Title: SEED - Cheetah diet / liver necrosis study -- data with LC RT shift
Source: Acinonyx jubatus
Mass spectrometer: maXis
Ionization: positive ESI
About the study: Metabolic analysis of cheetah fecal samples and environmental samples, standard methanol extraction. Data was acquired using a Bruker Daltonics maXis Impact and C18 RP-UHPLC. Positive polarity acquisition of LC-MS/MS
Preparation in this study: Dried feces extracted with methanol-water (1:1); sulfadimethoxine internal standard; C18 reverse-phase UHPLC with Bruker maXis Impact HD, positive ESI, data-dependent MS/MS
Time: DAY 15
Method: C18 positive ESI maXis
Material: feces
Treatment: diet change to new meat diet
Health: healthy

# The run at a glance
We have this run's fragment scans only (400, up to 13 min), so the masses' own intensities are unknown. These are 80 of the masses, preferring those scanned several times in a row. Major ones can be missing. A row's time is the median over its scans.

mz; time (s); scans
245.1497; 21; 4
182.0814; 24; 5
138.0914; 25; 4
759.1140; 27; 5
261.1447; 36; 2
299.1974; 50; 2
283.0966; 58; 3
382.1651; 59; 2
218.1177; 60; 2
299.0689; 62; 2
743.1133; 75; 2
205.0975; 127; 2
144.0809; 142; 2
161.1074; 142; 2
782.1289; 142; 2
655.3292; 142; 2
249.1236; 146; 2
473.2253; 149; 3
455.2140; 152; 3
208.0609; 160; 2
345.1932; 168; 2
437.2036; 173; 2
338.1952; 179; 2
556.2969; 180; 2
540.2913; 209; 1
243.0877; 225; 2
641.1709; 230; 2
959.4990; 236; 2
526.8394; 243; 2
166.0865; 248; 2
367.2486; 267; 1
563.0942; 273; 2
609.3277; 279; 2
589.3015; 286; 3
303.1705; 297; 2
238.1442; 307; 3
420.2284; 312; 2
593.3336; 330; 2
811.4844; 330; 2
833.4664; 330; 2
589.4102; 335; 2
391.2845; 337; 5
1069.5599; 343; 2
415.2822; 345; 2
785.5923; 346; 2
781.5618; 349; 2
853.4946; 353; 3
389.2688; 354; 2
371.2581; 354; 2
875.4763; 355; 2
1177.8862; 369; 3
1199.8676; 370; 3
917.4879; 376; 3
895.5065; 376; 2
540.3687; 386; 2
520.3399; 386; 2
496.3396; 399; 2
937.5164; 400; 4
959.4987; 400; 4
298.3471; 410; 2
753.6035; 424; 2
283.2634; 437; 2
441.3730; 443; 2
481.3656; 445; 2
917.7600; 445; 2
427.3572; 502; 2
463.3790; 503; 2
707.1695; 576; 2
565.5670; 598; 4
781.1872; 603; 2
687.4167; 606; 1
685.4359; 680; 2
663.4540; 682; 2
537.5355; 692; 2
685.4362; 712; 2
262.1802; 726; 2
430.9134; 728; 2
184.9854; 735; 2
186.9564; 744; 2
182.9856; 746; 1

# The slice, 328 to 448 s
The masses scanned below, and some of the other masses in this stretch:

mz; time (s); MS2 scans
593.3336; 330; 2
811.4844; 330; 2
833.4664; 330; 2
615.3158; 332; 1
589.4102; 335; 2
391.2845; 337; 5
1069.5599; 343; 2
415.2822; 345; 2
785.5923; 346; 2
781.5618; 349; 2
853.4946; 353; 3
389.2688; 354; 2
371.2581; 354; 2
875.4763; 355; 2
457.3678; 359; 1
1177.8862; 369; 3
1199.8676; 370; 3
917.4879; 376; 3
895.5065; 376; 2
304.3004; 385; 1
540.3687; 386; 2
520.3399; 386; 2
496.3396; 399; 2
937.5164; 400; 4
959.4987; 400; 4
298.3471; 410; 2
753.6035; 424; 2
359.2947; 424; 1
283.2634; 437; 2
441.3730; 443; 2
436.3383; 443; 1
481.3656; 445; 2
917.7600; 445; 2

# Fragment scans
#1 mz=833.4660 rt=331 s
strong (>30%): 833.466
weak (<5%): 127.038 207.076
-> Ion formula probably C43H70NaO14+. This scan alone may not settle the call.
Fragment ions: m/z 127.038 C6H7O3+; m/z 833.466 precursor

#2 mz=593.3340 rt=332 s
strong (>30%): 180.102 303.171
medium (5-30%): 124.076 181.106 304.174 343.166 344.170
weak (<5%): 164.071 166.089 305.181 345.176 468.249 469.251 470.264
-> Tentatively Urobilinogen, CCC1=C(C)C(Cc2[nH]c(Cc3[nH]c(CC4NC(=O)C(C)=C4CC)c(C)c3CCC(=O)O)c(CCC(=O)O)c2C)NC1=O (C33H44N4O6, [M+H]+). Class: Tetrapyrroles and derivatives.
Fragment ions: m/z 124.076 C7H10NO+; m/z 180.102 C10H14NO2+; m/z 303.171 C17H23N2O3+; m/z 343.166 C19H23N2O4+; m/z 468.249 C26H34N3O5+
Chance of each structure for C33H44N4O6 [M+H]+: Urobilinogen, CCC1=C(C)C(Cc2[nH]c(Cc3[nH]c(CC4NC(=O)C(C)=C4CC)c(C)c3CCC(=O)O)c(CCC(=O)O)c2C)NC1=O: 0.65; CCC1=C(C)C(Cc2[nH]c(Cc3[nH]c(CC4NC(=O)C(CC)=C4C)c(C)c3CCC(=O)O)c(CCC(=O)O)c2C)NC1=O: 0.06; none of these: 0.29

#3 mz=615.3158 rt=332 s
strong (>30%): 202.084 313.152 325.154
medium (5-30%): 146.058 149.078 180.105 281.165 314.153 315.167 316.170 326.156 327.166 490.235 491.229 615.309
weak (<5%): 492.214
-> Elutes with scan 2, and together they fit one molecule, C33H44N4O6, as [M+H]+ there and [M+Na]+ here. [M+Na]+ of C33H44N4O6, probably Urobilinogen, CCC1=C(C)C(Cc2[nH]c(Cc3[nH]c(CC4NC(=O)C(C)=C4CC)c(C)c3CCC(=O)O)c(CCC(=O)O)c2C)NC1=O. Class: Tetrapyrroles and derivatives.
Fragment ions: m/z 146.058 C7H9NNaO+; m/z 202.084 C10H13NNaO2+; m/z 281.165 C18H21N2O+; m/z 313.152 C16H22N2NaO3+; m/z 315.167 C13H23N4O5+; m/z 325.154 C17H22N2NaO3+; m/z 327.166 C14H23N4O5+; m/z 491.229 C27H31N4O5+; m/z 615.309 precursor
Chance of each structure for C33H44N4O6 [M+Na]+: Urobilinogen, CCC1=C(C)C(Cc2[nH]c(Cc3[nH]c(CC4NC(=O)C(C)=C4CC)c(C)c3CCC(=O)O)c(CCC(=O)O)c2C)NC1=O: 0.71; CCC1=C(C)C(Cc2[nH]c(Cc3[nH]c(CC4NC(=O)C(CC)=C4C)c(C)c3CCC(=O)O)c(CCC(=O)O)c2C)NC1=O: 0.08; none of these: 0.21

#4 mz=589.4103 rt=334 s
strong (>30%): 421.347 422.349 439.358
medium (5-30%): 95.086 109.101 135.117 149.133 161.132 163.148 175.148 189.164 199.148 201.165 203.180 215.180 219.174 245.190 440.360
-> Ion C35H57O7+, likely [M+H]+ of C35H56O7; structure open.
Fragment ions: m/z 95.086 C7H11+; m/z 109.101 C8H13+; m/z 135.117 C10H15+; m/z 149.133 C11H17+; m/z 161.132 C12H17+; m/z 163.148 C12H19+; m/z 175.148 C13H19+; m/z 189.164 C14H21+; m/z 199.148 C15H19+; m/z 203.180 C15H23+; m/z 215.180 C16H23+; m/z 219.174 C15H23O+; m/z 245.190 C17H25O+; m/z 421.347 C30H45O+; m/z 439.358 C30H47O2+

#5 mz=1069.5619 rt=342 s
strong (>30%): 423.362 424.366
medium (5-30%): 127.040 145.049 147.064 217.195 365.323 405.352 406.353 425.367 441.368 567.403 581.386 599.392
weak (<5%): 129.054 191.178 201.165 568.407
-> [M+H]+ of C54H84O21; probably Soyasaponin bg, CC1=C(O)C(=O)CC(OC2CC(C)(C)CC3C4=CCC5C6(C)CCC(OC7OC(C(=O)O)C(O)C(O)C7OC7OC(CO)C(O)C(O)C7OC7OC(C)C(O)C(O)C7O)C(C)(CO)C6CCC5(C)C4(C)CCC23C)O1 or a near isomer.
Fragment ions: m/z 127.040 C6H7O3+; m/z 129.054 C6H9O3+; m/z 145.049 C6H9O4+; m/z 201.165 C15H21+; m/z 217.195 C16H25+; m/z 405.352 C30H45+; m/z 423.362 C30H47O+

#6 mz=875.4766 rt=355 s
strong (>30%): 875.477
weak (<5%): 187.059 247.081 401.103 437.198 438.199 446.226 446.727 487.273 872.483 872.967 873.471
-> Ion formula probably C45H72NaO15+. This ion alone may not settle the call.

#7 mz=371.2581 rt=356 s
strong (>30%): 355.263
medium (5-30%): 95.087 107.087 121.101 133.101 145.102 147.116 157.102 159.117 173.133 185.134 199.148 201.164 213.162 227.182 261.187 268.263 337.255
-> Ion formula C24H35O3+; adduct and structure open.

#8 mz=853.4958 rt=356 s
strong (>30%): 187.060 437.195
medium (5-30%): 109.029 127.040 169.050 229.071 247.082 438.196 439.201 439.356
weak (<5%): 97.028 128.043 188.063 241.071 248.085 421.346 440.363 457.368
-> Ion C45H73O15+, likely [M+H]+ of C45H72O15; structure open. Class: Prenol lipids.
Fragment ions: m/z 109.029 C6H5O2+; m/z 127.040 C6H7O3+; m/z 169.050 C8H9O4+; m/z 187.060 C8H11O5+; m/z 229.071 C10H13O6+; m/z 247.082 C10H15O7+; m/z 437.195 C26H29O6+; m/z 457.368 C30H49O3+

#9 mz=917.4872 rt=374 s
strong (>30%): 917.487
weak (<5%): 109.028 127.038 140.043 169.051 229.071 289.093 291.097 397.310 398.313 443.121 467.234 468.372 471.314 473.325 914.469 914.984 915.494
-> Ion formula probably C47H74NaO16+. This scan alone may not settle the call.
Fragment ions: m/z 109.028 C6H5O2+; m/z 127.038 C6H7O3+; m/z 229.071 C10H13O6+; m/z 289.093 C12H17O8+; m/z 397.310 C27H41O2+; m/z 917.487 precursor

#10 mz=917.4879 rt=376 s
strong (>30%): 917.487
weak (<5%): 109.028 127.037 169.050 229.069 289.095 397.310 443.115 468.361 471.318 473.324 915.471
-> Ion formula probably C47H74NaO16+. This scan alone may not settle the call.
Fragment ions: m/z 109.028 C6H5O2+; m/z 127.037 C4H8NaO3+; m/z 169.050 C8H9O4+; m/z 229.069 C8H14NaO6+; m/z 397.310 C27H41O2+; m/z 468.361 C31H48O3+•; m/z 471.318 C22H47O10+; m/z 473.324 C27H46NaO5+; m/z 917.487 precursor

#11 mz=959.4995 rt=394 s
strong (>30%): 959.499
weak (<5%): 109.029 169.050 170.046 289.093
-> Ion C49H76NaO17+, likely [M+Na]+ of C49H76O17; structure open. This ion alone may not settle the call.
Fragment ions: m/z 109.029 C6H5O2+; m/z 169.050 C8H9O4+; m/z 289.093 C12H17O8+; m/z 959.499 precursor

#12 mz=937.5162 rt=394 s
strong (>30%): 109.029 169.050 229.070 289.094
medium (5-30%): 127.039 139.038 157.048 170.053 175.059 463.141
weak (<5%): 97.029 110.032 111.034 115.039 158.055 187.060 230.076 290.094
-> Appears at about the same time as scan 11, and the two masses fit one molecule, C49H76O17, as [M+Na]+ there and [M+H]+ here. That would make the ion C49H77O17+.
Fragment ions: m/z 109.029 C6H5O2+; m/z 127.039 C6H7O3+; m/z 169.050 C8H9O4+; m/z 229.070 C10H13O6+

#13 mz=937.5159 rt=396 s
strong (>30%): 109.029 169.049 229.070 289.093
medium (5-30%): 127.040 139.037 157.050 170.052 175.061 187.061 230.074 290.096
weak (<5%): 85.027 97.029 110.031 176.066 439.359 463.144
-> Elutes with scan 11, and the two masses fit one molecule, C49H76O17, as [M+Na]+ there and [M+H]+ here. So this ion is probably C49H77O17+.
Fragment ions: m/z 109.029 C6H5O2+; m/z 127.040 C6H7O3+; m/z 157.050 C7H9O4+; m/z 169.049 C8H9O4+; m/z 187.061 C8H11O5+; m/z 229.070 C10H13O6+; m/z 289.093 C12H17O8+; m/z 439.359 C30H47O2+

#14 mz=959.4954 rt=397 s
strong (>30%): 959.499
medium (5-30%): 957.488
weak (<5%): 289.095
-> Ion formula probably C49H76NaO17+. This ion alone may not settle the call.

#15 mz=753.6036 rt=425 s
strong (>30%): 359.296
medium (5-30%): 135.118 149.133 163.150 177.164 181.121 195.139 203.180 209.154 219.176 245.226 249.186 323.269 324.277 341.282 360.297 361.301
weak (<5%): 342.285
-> Ion formula C48H81O6+; adduct and structure open.

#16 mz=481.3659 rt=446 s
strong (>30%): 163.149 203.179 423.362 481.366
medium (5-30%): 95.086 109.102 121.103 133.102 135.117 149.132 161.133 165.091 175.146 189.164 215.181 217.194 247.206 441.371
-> Ion C30H50NaO3+, likely [M+Na]+ of C30H50O3; structure open.
Fragment ions: m/z 95.086 C7H11+; m/z 109.102 C8H13+; m/z 133.102 C10H13+; m/z 135.117 C10H15+; m/z 149.132 C11H17+; m/z 161.133 C12H17+; m/z 163.149 C12H19+; m/z 165.091 C10H13O2+; m/z 189.164 C14H21+; m/z 203.179 C15H23+; m/z 217.194 C16H25+; m/z 247.206 C17H27O+; m/z 423.362 C30H47O+; m/z 481.366 precursor

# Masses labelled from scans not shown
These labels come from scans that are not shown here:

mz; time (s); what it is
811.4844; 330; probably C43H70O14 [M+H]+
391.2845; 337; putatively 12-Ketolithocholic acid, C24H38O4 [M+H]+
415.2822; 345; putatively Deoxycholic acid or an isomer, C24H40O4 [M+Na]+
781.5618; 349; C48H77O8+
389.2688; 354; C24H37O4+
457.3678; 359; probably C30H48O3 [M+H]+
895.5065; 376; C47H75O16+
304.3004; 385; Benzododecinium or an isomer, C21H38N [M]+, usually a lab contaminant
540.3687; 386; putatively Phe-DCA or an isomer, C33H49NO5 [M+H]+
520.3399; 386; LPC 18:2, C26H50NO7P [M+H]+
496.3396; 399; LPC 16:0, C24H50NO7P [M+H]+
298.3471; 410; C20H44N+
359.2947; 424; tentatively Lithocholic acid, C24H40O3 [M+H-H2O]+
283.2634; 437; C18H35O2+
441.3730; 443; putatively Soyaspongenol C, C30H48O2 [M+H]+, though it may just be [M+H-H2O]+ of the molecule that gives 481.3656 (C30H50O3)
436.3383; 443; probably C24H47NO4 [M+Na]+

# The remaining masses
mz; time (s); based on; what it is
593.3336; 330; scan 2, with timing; probably [M+H]+ of the molecule that gives 615.3158 (likely Urobilinogen)
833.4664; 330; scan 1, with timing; probably [M+Na]+ of the molecule that gives 811.4844 (C43H70O14)
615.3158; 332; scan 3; likely Urobilinogen, C33H44N4O6 [M+Na]+
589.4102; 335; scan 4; probably C35H56O7 [M+H]+
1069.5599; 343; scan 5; likely Soyasaponin bg or an isomer, C54H84O21 [M+H]+
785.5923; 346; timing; probably [2M+H]+ of the molecule that gives 415.2822 (putatively Deoxycholic acid or an isomer)
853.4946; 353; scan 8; probably C45H72O15 [M+H]+
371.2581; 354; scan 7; probably C24H35O3+
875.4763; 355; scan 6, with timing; probably [M+Na]+ of the molecule that gives 853.4946 (C45H72O15)
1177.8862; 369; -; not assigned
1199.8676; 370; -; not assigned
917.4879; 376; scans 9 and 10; tentatively C47H74NaO16+
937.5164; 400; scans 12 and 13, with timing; probably [M+H]+ of the molecule that gives 959.4987 (C49H76O17)
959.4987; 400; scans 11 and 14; probably C49H76O17 [M+Na]+
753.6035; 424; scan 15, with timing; probably [2M+H]+ of the molecule that gives 359.2947 (tentatively Lithocholic acid)
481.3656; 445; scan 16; probably C30H50O3 [M+Na]+
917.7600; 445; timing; probably [2M+H]+ of the molecule that gives 481.3656 (C30H50O3)

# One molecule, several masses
- At 330 s, 2 masses probably come from one molecule, C43H70O14: 811.4844 [M+H]+ and 833.4664 [M+Na]+.
- At 332 s, 2 masses probably come from one molecule, likely Urobilinogen (C33H44N4O6): 615.3158 [M+Na]+ and 593.3336 [M+H]+.
- At 345 s, 2 masses probably come from one molecule, putatively Deoxycholic acid or an isomer (C24H40O4): 415.2822 [M+Na]+ and 785.5923 [2M+H]+.
- At 353 s, 2 masses probably come from one molecule, C45H72O15: 853.4946 [M+H]+ and 875.4763 [M+Na]+.
- At 400 s, 2 masses probably come from one molecule, C49H76O17: 959.4987 [M+Na]+ and 937.5164 [M+H]+.
- At 424 s, 2 masses probably come from one molecule, tentatively Lithocholic acid (C24H40O3): 359.2947 [M+H-H2O]+ and 753.6035 [2M+H]+.
- At 445 s, 2 masses probably come from one molecule, C30H50O3: 481.3656 [M+Na]+ and 917.7600 [2M+H]+.